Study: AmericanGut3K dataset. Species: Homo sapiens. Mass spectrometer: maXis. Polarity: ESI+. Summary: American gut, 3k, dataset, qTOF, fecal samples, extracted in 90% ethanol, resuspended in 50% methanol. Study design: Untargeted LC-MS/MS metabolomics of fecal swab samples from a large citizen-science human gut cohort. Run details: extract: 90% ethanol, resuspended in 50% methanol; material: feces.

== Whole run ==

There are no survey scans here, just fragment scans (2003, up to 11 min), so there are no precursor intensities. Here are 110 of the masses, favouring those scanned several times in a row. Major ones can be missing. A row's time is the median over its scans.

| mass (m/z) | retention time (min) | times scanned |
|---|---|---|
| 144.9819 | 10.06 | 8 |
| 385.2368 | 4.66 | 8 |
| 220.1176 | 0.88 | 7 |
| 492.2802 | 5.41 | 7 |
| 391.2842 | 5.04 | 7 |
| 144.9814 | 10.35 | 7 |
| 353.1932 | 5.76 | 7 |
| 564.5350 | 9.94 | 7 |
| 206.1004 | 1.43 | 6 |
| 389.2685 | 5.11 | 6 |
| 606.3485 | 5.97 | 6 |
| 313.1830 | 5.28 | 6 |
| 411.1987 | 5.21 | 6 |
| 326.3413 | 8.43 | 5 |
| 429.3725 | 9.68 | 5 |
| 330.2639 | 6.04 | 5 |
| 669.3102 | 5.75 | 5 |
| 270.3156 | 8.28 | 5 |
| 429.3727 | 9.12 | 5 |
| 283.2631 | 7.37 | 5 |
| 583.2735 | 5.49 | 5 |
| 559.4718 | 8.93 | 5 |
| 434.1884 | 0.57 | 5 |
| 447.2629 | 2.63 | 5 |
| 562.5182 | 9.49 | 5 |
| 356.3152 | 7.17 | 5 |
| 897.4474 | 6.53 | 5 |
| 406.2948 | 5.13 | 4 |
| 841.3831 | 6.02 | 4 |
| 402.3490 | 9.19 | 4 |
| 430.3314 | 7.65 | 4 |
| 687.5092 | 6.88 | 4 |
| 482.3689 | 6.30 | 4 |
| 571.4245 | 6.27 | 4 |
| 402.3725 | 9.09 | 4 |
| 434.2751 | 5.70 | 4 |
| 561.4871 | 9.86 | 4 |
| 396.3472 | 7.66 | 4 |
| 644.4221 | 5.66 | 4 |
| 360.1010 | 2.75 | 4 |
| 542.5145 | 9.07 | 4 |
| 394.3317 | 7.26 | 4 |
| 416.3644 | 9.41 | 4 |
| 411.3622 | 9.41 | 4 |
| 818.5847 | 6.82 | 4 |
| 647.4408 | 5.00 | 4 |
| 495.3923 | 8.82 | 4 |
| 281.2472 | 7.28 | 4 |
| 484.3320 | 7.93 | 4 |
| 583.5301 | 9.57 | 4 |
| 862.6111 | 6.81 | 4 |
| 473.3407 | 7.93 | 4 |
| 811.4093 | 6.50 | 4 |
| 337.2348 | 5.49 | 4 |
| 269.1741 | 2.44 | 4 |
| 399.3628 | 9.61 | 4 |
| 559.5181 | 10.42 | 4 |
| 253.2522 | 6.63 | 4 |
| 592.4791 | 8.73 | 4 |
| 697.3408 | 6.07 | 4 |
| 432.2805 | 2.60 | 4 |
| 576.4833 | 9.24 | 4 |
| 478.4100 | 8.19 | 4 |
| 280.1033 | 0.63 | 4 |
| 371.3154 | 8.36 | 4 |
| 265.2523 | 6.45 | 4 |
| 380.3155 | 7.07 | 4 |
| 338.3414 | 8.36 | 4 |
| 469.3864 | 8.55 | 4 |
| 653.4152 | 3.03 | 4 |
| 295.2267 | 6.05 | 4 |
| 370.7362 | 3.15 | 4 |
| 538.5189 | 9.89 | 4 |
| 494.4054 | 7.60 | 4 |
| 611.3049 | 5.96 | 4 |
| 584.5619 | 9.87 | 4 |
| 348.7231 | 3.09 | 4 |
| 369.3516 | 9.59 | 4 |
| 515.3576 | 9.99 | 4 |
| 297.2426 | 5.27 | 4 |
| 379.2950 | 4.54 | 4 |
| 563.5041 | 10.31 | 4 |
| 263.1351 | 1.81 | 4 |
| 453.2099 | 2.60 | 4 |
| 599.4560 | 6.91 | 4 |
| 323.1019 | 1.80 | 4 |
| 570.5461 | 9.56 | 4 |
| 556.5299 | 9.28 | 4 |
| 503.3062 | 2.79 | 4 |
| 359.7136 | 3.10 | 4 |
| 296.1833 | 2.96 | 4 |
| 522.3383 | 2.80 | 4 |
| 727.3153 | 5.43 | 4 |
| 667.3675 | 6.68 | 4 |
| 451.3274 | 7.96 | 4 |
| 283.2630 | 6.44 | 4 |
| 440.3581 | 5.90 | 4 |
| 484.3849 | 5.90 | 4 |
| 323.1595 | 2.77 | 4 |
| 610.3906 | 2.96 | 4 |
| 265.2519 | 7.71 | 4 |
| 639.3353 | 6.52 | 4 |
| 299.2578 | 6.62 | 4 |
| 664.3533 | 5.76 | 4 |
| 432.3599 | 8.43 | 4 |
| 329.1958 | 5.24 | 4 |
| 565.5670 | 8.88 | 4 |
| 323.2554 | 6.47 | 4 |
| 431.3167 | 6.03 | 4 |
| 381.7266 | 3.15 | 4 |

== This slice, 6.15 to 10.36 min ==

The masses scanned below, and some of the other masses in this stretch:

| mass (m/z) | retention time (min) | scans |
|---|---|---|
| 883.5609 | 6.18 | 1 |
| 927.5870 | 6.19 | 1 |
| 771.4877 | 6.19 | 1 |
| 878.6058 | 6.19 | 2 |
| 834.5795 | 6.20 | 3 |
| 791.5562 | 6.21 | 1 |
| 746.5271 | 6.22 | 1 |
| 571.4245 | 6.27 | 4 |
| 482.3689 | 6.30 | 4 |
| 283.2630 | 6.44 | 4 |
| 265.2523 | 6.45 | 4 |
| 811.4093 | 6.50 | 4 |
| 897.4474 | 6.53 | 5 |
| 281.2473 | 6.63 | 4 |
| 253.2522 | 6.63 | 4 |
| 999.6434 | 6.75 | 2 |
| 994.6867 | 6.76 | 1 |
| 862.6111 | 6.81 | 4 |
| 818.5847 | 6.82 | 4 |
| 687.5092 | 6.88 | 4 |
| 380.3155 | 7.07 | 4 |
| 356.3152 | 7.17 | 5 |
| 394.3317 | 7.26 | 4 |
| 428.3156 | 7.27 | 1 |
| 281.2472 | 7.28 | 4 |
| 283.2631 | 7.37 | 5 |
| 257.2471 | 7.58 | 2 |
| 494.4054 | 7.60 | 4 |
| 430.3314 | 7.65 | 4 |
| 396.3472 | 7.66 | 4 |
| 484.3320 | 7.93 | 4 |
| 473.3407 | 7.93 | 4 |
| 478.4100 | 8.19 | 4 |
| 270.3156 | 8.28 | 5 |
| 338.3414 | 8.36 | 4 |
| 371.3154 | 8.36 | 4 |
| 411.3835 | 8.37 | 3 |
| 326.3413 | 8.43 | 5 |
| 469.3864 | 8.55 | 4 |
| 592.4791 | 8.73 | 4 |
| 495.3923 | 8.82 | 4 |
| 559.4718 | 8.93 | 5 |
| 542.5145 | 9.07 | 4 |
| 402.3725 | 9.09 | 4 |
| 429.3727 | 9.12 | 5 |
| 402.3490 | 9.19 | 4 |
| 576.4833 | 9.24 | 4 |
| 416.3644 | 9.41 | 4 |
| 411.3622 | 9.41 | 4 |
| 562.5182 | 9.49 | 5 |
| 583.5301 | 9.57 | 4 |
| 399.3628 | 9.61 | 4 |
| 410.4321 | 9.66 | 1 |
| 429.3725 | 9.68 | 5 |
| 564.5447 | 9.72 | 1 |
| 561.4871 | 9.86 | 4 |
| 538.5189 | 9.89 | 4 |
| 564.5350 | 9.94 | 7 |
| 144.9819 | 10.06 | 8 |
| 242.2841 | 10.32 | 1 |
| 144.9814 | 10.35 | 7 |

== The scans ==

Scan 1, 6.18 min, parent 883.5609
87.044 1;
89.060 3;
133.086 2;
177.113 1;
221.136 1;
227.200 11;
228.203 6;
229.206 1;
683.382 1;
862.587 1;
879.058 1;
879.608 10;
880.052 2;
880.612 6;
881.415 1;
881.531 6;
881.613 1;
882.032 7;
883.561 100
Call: [M+Na]+ of C42H84O17; a weak lead is CCCCCCCCCCCC(=O)OCCOCCOCCOCCOCCOCCOCCOCCOCCOCCOCCOCCOCCOCCOCCO or something close to it.

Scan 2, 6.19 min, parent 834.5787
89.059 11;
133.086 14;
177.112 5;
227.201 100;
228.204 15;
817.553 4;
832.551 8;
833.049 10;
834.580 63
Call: Likely CCCCCCCCCCCC(=O)OCCOCCOCCOCCOCCOCCOCCOCCOCCOCCOCCOCCOCCOCCO or a close isomer (C40H80O16, [M+NH4]+). Likely class: Fatty Acyls.
Peak assignments:
  m/z 89.059 C4H9O2+
  m/z 227.201 C14H27O2+
  m/z 834.580 C40H84NO16+ (precursor)

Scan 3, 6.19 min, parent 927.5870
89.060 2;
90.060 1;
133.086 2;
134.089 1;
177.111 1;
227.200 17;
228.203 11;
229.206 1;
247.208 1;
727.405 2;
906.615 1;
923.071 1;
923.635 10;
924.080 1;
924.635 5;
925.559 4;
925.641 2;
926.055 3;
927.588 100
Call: Ion formula probably C44H88NaO18+. A better scan would help confirm this.

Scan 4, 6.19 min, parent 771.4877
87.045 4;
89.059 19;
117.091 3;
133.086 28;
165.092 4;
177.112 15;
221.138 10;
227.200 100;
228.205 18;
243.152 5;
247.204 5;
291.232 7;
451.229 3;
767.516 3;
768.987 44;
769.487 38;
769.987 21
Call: Ion formula probably C39H72NaO13+. A better scan would help confirm this.
Ranked candidates for C39H72O13 [M+Na]+:
  CCCCCCCCCc1ccc(OCCOCCOCCOCCOCCOCCOCCOCCOCCOCCOCCOCCO)cc1: 0.30
  CCCCCCC(C)(C)c1ccc(OCCOCCOCCOCCOCCOCCOCCOCCOCCOCCOCCOCCO)cc1: 0.05
  none of these: 0.65
Peak assignments:
  m/z 89.059 C4H9O2+
  m/z 221.138 C10H21O5+
  m/z 227.200 C14H27O2+
  m/z 291.232 C19H31O2+

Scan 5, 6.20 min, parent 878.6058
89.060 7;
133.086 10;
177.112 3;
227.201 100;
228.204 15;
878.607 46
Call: Comes out with scan 1, and together they fit one molecule, C42H84O17, as [M+Na]+ there and [M+NH4]+ here. Likely CCCCCCCCCCCC(=O)OCCOCCOCCOCCOCCOCCOCCOCCOCCOCCOCCOCCOCCOCCOCCO or a close isomer (C42H84O17, [M+NH4]+).
Peak assignments:
  m/z 89.060 C4H9O2+
  m/z 227.201 C14H27O2+
  m/z 878.607 C42H88NO17+ (precursor)

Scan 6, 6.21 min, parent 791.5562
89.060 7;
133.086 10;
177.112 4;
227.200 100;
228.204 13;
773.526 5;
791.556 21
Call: [M+NH4]+ of C38H76O15; a weak lead is CCCCCCCCCCCC(=O)OCCOCCOCCOCCOCCOCCOCCOCCOCCOCCOCCOCCOCCO or something close to it. The selected precursor is its M+1 isotope peak.

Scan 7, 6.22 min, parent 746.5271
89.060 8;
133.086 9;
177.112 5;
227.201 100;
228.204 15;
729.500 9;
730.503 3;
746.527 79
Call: Likely CCCCCCCCCCCC(=O)OCCOCCOCCOCCOCCOCCOCCOCCOCCOCCOCCOCCO or a close isomer (C36H72O14, [M+NH4]+). Likely class: Fatty Acyls.
Peak assignments:
  m/z 89.060 C4H9O2+
  m/z 227.201 C14H27O2+
  m/z 729.500 C36H73O14+ (NH3 lost)
  m/z 746.527 C36H76NO14+ (precursor)

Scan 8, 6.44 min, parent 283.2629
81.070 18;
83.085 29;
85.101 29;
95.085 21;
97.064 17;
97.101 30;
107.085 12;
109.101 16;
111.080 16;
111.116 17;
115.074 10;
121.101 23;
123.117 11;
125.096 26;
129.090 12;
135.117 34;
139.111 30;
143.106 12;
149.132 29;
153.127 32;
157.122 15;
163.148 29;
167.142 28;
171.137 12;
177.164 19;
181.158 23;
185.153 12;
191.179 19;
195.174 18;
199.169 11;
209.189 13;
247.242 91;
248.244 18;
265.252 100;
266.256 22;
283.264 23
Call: Ion formula C18H35O2+; adduct and structure open.
Peak assignments:
  m/z 81.070 C6H9+
  m/z 83.085 C6H11+
  m/z 85.101 C6H13+ (C12H22O2 lost)
  m/z 95.085 C7H11+ (C11H24O2 lost)
  m/z 97.064 C6H9O+ (C12H26O lost)
  m/z 97.101 C7H13+ (C11H22O2 lost)
  m/z 107.085 C8H11+
  m/z 109.101 C8H13+ (C10H22O2 lost)
  m/z 111.080 C7H11O+ (C11H24O lost)
  m/z 111.116 C8H15+ (C10H20O2 lost)
  m/z 115.074 C6H11O2+ (C12H24 lost)
  m/z 121.101 C9H13+
  m/z 123.117 C9H15+ (C9H20O2 lost)
  m/z 125.096 C8H13O+ (C10H22O lost)
  m/z 129.090 C7H13O2+ (C11H22 lost)
  m/z 135.117 C10H15+
  m/z 139.111 C9H15O+ (C9H20O lost)
  m/z 143.106 C8H15O2+ (C10H20 lost)
  m/z 149.132 C11H17+
  m/z 153.127 C10H17O+ (C8H18O lost)
  m/z 157.122 C9H17O2+ (C9H18 lost)
  m/z 167.142 C11H19O+ (C7H16O lost)
  m/z 171.137 C10H19O2+ (C8H16 lost)
  m/z 181.158 C12H21O+ (C6H14O lost)
  m/z 185.153 C11H21O2+ (C7H14 lost)
  m/z 195.174 C13H23O+ (C5H12O lost)
  m/z 199.169 C12H23O2+ (C6H12 lost)
  m/z 209.189 C14H25O+ (C4H10O lost)
  m/z 247.242 C18H31+ (2 H2O lost)
  m/z 265.252 C18H33O+ (H2O lost)
  m/z 283.264 C18H35O2+ (precursor)

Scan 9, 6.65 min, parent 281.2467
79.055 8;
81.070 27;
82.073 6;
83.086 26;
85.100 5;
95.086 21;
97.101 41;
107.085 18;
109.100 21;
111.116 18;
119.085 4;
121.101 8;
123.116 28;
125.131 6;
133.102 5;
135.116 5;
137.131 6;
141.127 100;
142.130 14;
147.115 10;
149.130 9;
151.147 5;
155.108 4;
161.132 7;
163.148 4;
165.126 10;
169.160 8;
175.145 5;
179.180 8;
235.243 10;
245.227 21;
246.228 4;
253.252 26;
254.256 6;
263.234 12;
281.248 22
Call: Ion formula C18H33O2+; adduct and structure open.
Peak assignments:
  m/z 79.055 C6H7+
  m/z 81.070 C6H9+
  m/z 83.086 C6H11+ (C12H22O2 lost)
  m/z 95.086 C7H11+ (C11H22O2 lost)
  m/z 97.101 C7H13+ (C11H20O2 lost)
  m/z 107.085 C8H11+ (C10H22O2 lost)
  m/z 109.100 C8H13+ (C10H20O2 lost)
  m/z 111.116 C8H15+ (C10H18O2 lost)
  m/z 119.085 C9H11+
  m/z 121.101 C9H13+ (C9H20O2 lost)
  m/z 123.116 C9H15+ (C9H18O2 lost)
  m/z 135.116 C10H15+ (C8H18O2 lost)
  m/z 141.127 C9H17O+ (C9H16O lost)
  m/z 151.147 C11H19+ (C7H14O2 lost)
  m/z 163.148 C12H19+ (C6H14O2 lost)
  m/z 179.180 C13H23+ (C5H10O2 lost)
  m/z 245.227 C18H29+ (2 H2O lost)
  m/z 253.252 C17H33O+ (CO lost)
  m/z 281.248 C18H33O2+ (precursor)

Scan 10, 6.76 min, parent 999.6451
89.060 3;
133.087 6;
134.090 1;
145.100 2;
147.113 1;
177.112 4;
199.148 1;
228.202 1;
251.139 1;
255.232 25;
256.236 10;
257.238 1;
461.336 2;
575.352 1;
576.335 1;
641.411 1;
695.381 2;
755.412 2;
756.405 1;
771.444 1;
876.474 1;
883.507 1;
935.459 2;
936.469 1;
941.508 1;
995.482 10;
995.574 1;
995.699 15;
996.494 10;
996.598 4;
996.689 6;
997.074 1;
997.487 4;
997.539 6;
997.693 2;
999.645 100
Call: Ion formula probably C48H96NaO19+. Another ion of the same compound would help confirm this.

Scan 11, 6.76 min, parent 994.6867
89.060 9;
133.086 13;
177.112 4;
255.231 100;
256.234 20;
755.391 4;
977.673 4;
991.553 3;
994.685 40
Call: [M+NH4]+ of C48H96O19; a weak lead is CCCCCCCCCCCCCC(=O)OCCOCCOCCOCCOCCOCCOCCOCCOCCOCCOCCOCCOCCOCCOCCOCCOCCO or something close to it.
Peak assignments:
  m/z 89.060 C4H9O2+
  m/z 255.231 C16H31O2+
  m/z 994.685 C48H100NO19+ (precursor)

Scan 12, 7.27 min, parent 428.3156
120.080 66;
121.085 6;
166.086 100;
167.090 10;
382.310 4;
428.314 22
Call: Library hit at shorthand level: FA 18:2 amide of phenylalanine | C27H41NO3 | [M+H]+. Compound class: N-acyl amide.
Peak assignments:
  m/z 120.080 C8H10N+
  m/z 166.086 C9H12NO2+
  m/z 382.310 C26H40NO+ (CH2O2 lost)
  m/z 428.314 C27H42NO3+ (precursor)

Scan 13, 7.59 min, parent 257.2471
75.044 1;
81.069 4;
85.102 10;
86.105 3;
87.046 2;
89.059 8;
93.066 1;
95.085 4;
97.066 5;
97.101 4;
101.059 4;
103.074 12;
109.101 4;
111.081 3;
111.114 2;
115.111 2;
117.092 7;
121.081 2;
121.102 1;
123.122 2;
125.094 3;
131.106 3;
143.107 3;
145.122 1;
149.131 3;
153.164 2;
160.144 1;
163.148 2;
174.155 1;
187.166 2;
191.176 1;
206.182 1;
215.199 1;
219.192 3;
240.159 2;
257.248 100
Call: Ion formula C16H33O2+; adduct and structure open. Likely class: Fatty Acyls.
Peak assignments:
  m/z 75.044 C3H7O2+ (C13H26 lost)
  m/z 95.085 C7H11+
  m/z 97.101 C7H13+ (C9H20O2 lost)
  m/z 101.059 C5H9O2+ (C11H24 lost)
  m/z 103.074 C5H11O2+ (C11H22 lost)
  m/z 109.101 C8H13+
  m/z 111.081 C7H11O+
  m/z 115.111 C7H15O+ (C9H18O lost)
  m/z 117.092 C6H13O2+ (C10H20 lost)
  m/z 121.102 C9H13+
  m/z 131.106 C7H15O2+ (C9H18 lost)
  m/z 143.107 C8H15O2+ (C8H18 lost)
  m/z 145.122 C8H17O2+ (C8H16 lost)
  m/z 153.164 C11H21+ (C5H12O2 lost)
  m/z 215.199 C13H27O2+ (C3H6 lost)
  m/z 257.248 C16H33O2+ (precursor)

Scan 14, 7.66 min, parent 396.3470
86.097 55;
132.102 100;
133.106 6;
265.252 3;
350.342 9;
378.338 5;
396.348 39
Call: FA 18:1 amide of leucine, C24H45NO3, [M+H]+ (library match). Class: N-acyl amide.
Peak assignments:
  m/z 86.097 C5H12N+
  m/z 132.102 C6H14NO2+
  m/z 350.342 C23H44NO+ (CH2O2 lost)
  m/z 396.348 C24H46NO3+ (precursor)

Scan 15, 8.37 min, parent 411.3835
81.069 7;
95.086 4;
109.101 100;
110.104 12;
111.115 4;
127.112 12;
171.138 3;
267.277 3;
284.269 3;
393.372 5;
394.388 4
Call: Ion formula C26H51O3+; adduct and structure open.
Peak assignments:
  m/z 81.069 C6H9+
  m/z 109.101 C8H13+
  m/z 127.112 C8H15O+
  m/z 393.372 C26H49O2+ (H2O lost)

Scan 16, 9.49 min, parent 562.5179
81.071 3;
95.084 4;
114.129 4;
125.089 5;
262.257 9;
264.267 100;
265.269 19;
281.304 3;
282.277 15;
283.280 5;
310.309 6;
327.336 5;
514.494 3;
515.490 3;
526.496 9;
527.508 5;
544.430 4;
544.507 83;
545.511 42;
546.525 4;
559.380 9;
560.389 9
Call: Level 3: Cer 18:1;O2/18:2 | C36H67NO3 | [M+H]+.
Peak assignments:
  m/z 264.267 C18H34N+
  m/z 526.496 C36H64NO+ (2 H2O lost)
  m/z 544.507 C36H66NO2+ (H2O lost)

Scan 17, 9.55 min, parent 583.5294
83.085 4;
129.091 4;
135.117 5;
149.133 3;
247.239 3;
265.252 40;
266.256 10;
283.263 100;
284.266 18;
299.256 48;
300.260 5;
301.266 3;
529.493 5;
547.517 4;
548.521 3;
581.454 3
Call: Likely formula C36H70O5 ([M+H]+, ion C36H71O5+). Likely class: Fatty Acyls.
Ranked candidates for C36H70O5 [M+H]+:
  12-(12-hydroxyoctadecanoyloxy)octadecanoic acid, CCCCCCC(O)CCCCCCCCCCC(=O)OC(CCCCCC)CCCCCCCCCCC(=O)O: 0.13
  12-(7-hydroxyoctadecanoyloxy)octadecanoic acid, CCCCCCCCCCCC(O)CCCCCC(=O)OC(CCCCCC)CCCCCCCCCCC(=O)O: 0.06
  none of these: 0.81
Peak assignments:
  m/z 129.091 C7H13O2+
  m/z 135.117 C10H15+
  m/z 265.252 C18H33O+
  m/z 283.263 C18H35O2+

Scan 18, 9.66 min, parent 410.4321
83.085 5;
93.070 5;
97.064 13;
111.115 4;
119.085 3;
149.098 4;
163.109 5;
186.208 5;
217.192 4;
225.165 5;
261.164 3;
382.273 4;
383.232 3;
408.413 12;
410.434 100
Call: By mass alone: 119.085 C9H11+, 93.070 C7H9+, 83.085 C6H11+.

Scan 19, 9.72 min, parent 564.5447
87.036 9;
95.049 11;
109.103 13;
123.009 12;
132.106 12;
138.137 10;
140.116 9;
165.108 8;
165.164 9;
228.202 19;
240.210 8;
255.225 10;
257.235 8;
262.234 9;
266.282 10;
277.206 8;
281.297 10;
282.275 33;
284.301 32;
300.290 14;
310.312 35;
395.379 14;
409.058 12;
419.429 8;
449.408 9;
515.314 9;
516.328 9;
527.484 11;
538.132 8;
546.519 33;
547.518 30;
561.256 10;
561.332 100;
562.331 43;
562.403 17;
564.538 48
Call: Mass differences fit NH3 to 547.518. By mass alone: 95.049 C6H7O+.

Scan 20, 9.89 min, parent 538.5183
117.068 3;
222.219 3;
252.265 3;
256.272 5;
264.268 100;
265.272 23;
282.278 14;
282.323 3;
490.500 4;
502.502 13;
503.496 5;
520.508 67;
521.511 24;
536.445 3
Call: ceramide; Cer 18:1;O2/16:0; C34H67NO3; [M+H]+.
Peak assignments:
  m/z 264.268 C18H34N+
  m/z 282.278 C18H36NO+
  m/z 520.508 C34H66NO2+ (H2O lost)

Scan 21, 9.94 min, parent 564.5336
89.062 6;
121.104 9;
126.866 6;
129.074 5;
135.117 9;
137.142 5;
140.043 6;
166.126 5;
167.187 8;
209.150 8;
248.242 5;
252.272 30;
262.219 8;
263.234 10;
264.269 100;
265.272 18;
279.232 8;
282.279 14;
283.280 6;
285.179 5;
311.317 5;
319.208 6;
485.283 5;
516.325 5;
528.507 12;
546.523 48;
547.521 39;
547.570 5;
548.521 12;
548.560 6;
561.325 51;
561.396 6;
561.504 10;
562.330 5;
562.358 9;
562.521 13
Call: ceramide; Cer 18:1;O2/18:1; C36H69NO3; [M+H]+.
Peak assignments:
  m/z 135.117 C10H15+
  m/z 264.269 C18H34N+
  m/z 279.232 C18H31O2+
  m/z 282.279 C18H36NO+
  m/z 546.523 C36H68NO2+ (H2O lost)

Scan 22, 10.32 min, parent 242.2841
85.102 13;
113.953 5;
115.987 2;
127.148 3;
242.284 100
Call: Ion formula C16H36N+; adduct and structure open. Likely class: Organonitrogen compounds.
Peak assignments:
  m/z 85.102 C6H13+ (C10H23N lost)
  m/z 127.148 C9H19+ (C7H17N lost)
  m/z 242.284 C16H36N+ (precursor)

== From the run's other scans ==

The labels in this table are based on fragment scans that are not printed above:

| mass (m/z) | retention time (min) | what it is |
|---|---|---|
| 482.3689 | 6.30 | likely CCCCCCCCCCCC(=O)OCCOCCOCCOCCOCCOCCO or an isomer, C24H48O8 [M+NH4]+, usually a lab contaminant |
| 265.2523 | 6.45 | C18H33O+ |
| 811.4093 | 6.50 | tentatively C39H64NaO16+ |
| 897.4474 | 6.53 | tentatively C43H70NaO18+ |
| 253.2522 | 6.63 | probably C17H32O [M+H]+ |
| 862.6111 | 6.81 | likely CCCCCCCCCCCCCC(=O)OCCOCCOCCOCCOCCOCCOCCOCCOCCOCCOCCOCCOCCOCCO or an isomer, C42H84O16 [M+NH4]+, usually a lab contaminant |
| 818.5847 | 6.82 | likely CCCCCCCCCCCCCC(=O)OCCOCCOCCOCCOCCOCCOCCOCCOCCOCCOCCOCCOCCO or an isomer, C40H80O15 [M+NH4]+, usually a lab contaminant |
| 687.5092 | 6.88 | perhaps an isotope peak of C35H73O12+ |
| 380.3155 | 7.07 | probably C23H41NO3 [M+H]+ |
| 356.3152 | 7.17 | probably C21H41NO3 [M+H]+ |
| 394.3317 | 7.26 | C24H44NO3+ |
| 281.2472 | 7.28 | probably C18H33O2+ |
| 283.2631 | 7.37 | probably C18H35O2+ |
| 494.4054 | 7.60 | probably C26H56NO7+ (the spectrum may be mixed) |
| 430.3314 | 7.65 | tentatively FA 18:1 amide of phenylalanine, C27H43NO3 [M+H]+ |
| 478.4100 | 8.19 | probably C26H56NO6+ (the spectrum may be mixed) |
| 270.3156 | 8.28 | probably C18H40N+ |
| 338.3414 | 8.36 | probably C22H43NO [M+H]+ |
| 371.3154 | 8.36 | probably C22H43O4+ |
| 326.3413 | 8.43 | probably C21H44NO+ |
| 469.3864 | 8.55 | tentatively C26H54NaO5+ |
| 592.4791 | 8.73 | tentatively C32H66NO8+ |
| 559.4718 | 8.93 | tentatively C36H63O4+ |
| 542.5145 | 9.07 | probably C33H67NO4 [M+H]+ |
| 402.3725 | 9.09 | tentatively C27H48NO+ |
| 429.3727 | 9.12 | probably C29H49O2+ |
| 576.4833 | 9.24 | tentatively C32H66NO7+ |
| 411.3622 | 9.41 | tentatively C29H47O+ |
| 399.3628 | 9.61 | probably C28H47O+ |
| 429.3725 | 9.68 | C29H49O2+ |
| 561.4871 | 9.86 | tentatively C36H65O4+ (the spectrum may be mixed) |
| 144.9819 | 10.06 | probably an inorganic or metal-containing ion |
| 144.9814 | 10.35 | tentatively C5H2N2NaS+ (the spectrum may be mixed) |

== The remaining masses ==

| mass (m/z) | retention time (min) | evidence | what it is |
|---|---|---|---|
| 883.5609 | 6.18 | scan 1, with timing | probably [M+Na]+ of the molecule that gives 878.6058 (C42H84O17), usually a lab contaminant |
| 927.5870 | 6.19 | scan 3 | tentatively C44H88NaO18+ |
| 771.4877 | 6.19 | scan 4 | tentatively C39H72NaO13+ |
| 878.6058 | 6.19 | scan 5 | likely CCCCCCCCCCCC(=O)OCCOCCOCCOCCOCCOCCOCCOCCOCCOCCOCCOCCOCCOCCOCCO or an isomer, C42H84O17 [M+NH4]+, usually a lab contaminant |
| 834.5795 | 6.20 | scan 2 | likely CCCCCCCCCCCC(=O)OCCOCCOCCOCCOCCOCCOCCOCCOCCOCCOCCOCCOCCOCCO or an isomer, C40H80O16 [M+NH4]+, usually a lab contaminant |
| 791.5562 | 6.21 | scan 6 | perhaps an isotope peak of C38H80NO15+ |
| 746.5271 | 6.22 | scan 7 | likely CCCCCCCCCCCC(=O)OCCOCCOCCOCCOCCOCCOCCOCCOCCOCCOCCOCCO or an isomer, C36H72O14 [M+NH4]+, usually a lab contaminant |
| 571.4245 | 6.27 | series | probably a PEG-type polymer or detergent, one of a series 44.026 Da apart in neutral mass |
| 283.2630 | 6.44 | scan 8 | C18H35O2+ |
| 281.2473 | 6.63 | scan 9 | C18H33O2+ |
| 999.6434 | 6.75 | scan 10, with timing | probably [M+Na]+ of the molecule that gives 994.6867 (C48H96O19), usually a lab contaminant |
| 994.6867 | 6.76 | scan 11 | tentatively CCCCCCCCCCCCCC(=O)OCCOCCOCCOCCOCCOCCOCCOCCOCCOCCOCCOCCOCCOCCOCCOCCOCCO or an isomer, C48H96O19 [M+NH4]+, usually a lab contaminant |
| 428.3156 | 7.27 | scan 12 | putatively FA 18:2 amide of phenylalanine, C27H41NO3 [M+H]+ |
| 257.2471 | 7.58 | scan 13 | C16H33O2+ |
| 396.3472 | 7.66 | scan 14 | putatively FA 18:1 amide of leucine, C24H45NO3 [M+H]+ |
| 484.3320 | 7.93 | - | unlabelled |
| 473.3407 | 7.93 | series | probably a PEG-type polymer or detergent, one of a series 44.026 Da apart in neutral mass |
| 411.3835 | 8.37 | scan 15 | C26H51O3+ |
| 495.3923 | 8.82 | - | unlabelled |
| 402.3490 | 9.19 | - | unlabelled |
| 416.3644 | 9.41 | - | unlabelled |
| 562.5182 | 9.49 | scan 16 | Cer 18:1;O2/18:2, C36H67NO3 [M+H]+ |
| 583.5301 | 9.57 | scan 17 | probably C36H70O5 [M+H]+ |
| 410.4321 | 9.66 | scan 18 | unlabelled |
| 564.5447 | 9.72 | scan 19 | unlabelled |
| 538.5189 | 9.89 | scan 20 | Cer 18:1;O2/16:0, C34H67NO3 [M+H]+ |
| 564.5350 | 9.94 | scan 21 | Cer 18:1;O2/18:1, C36H69NO3 [M+H]+ |
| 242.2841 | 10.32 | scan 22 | C16H36N+ |

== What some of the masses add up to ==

- At 6.19 min, 2 masses probably come from one molecule, likely CCCCCCCCCCCC(=O)OCCOCCOCCOCCOCCOCCOCCOCCOCCOCCOCCOCCOCCOCCOCCO or an isomer (C42H84O17), usually a lab contaminant: 878.6058 [M+NH4]+ and 883.5609 [M+Na]+.
- At 6.76 min, 2 masses probably come from one molecule, tentatively CCCCCCCCCCCCCC(=O)OCCOCCOCCOCCOCCOCCOCCOCCOCCOCCOCCOCCOCCOCCOCCOCCOCCO or an isomer (C48H96O19), usually a lab contaminant: 994.6867 [M+NH4]+ and 999.6434 [M+Na]+.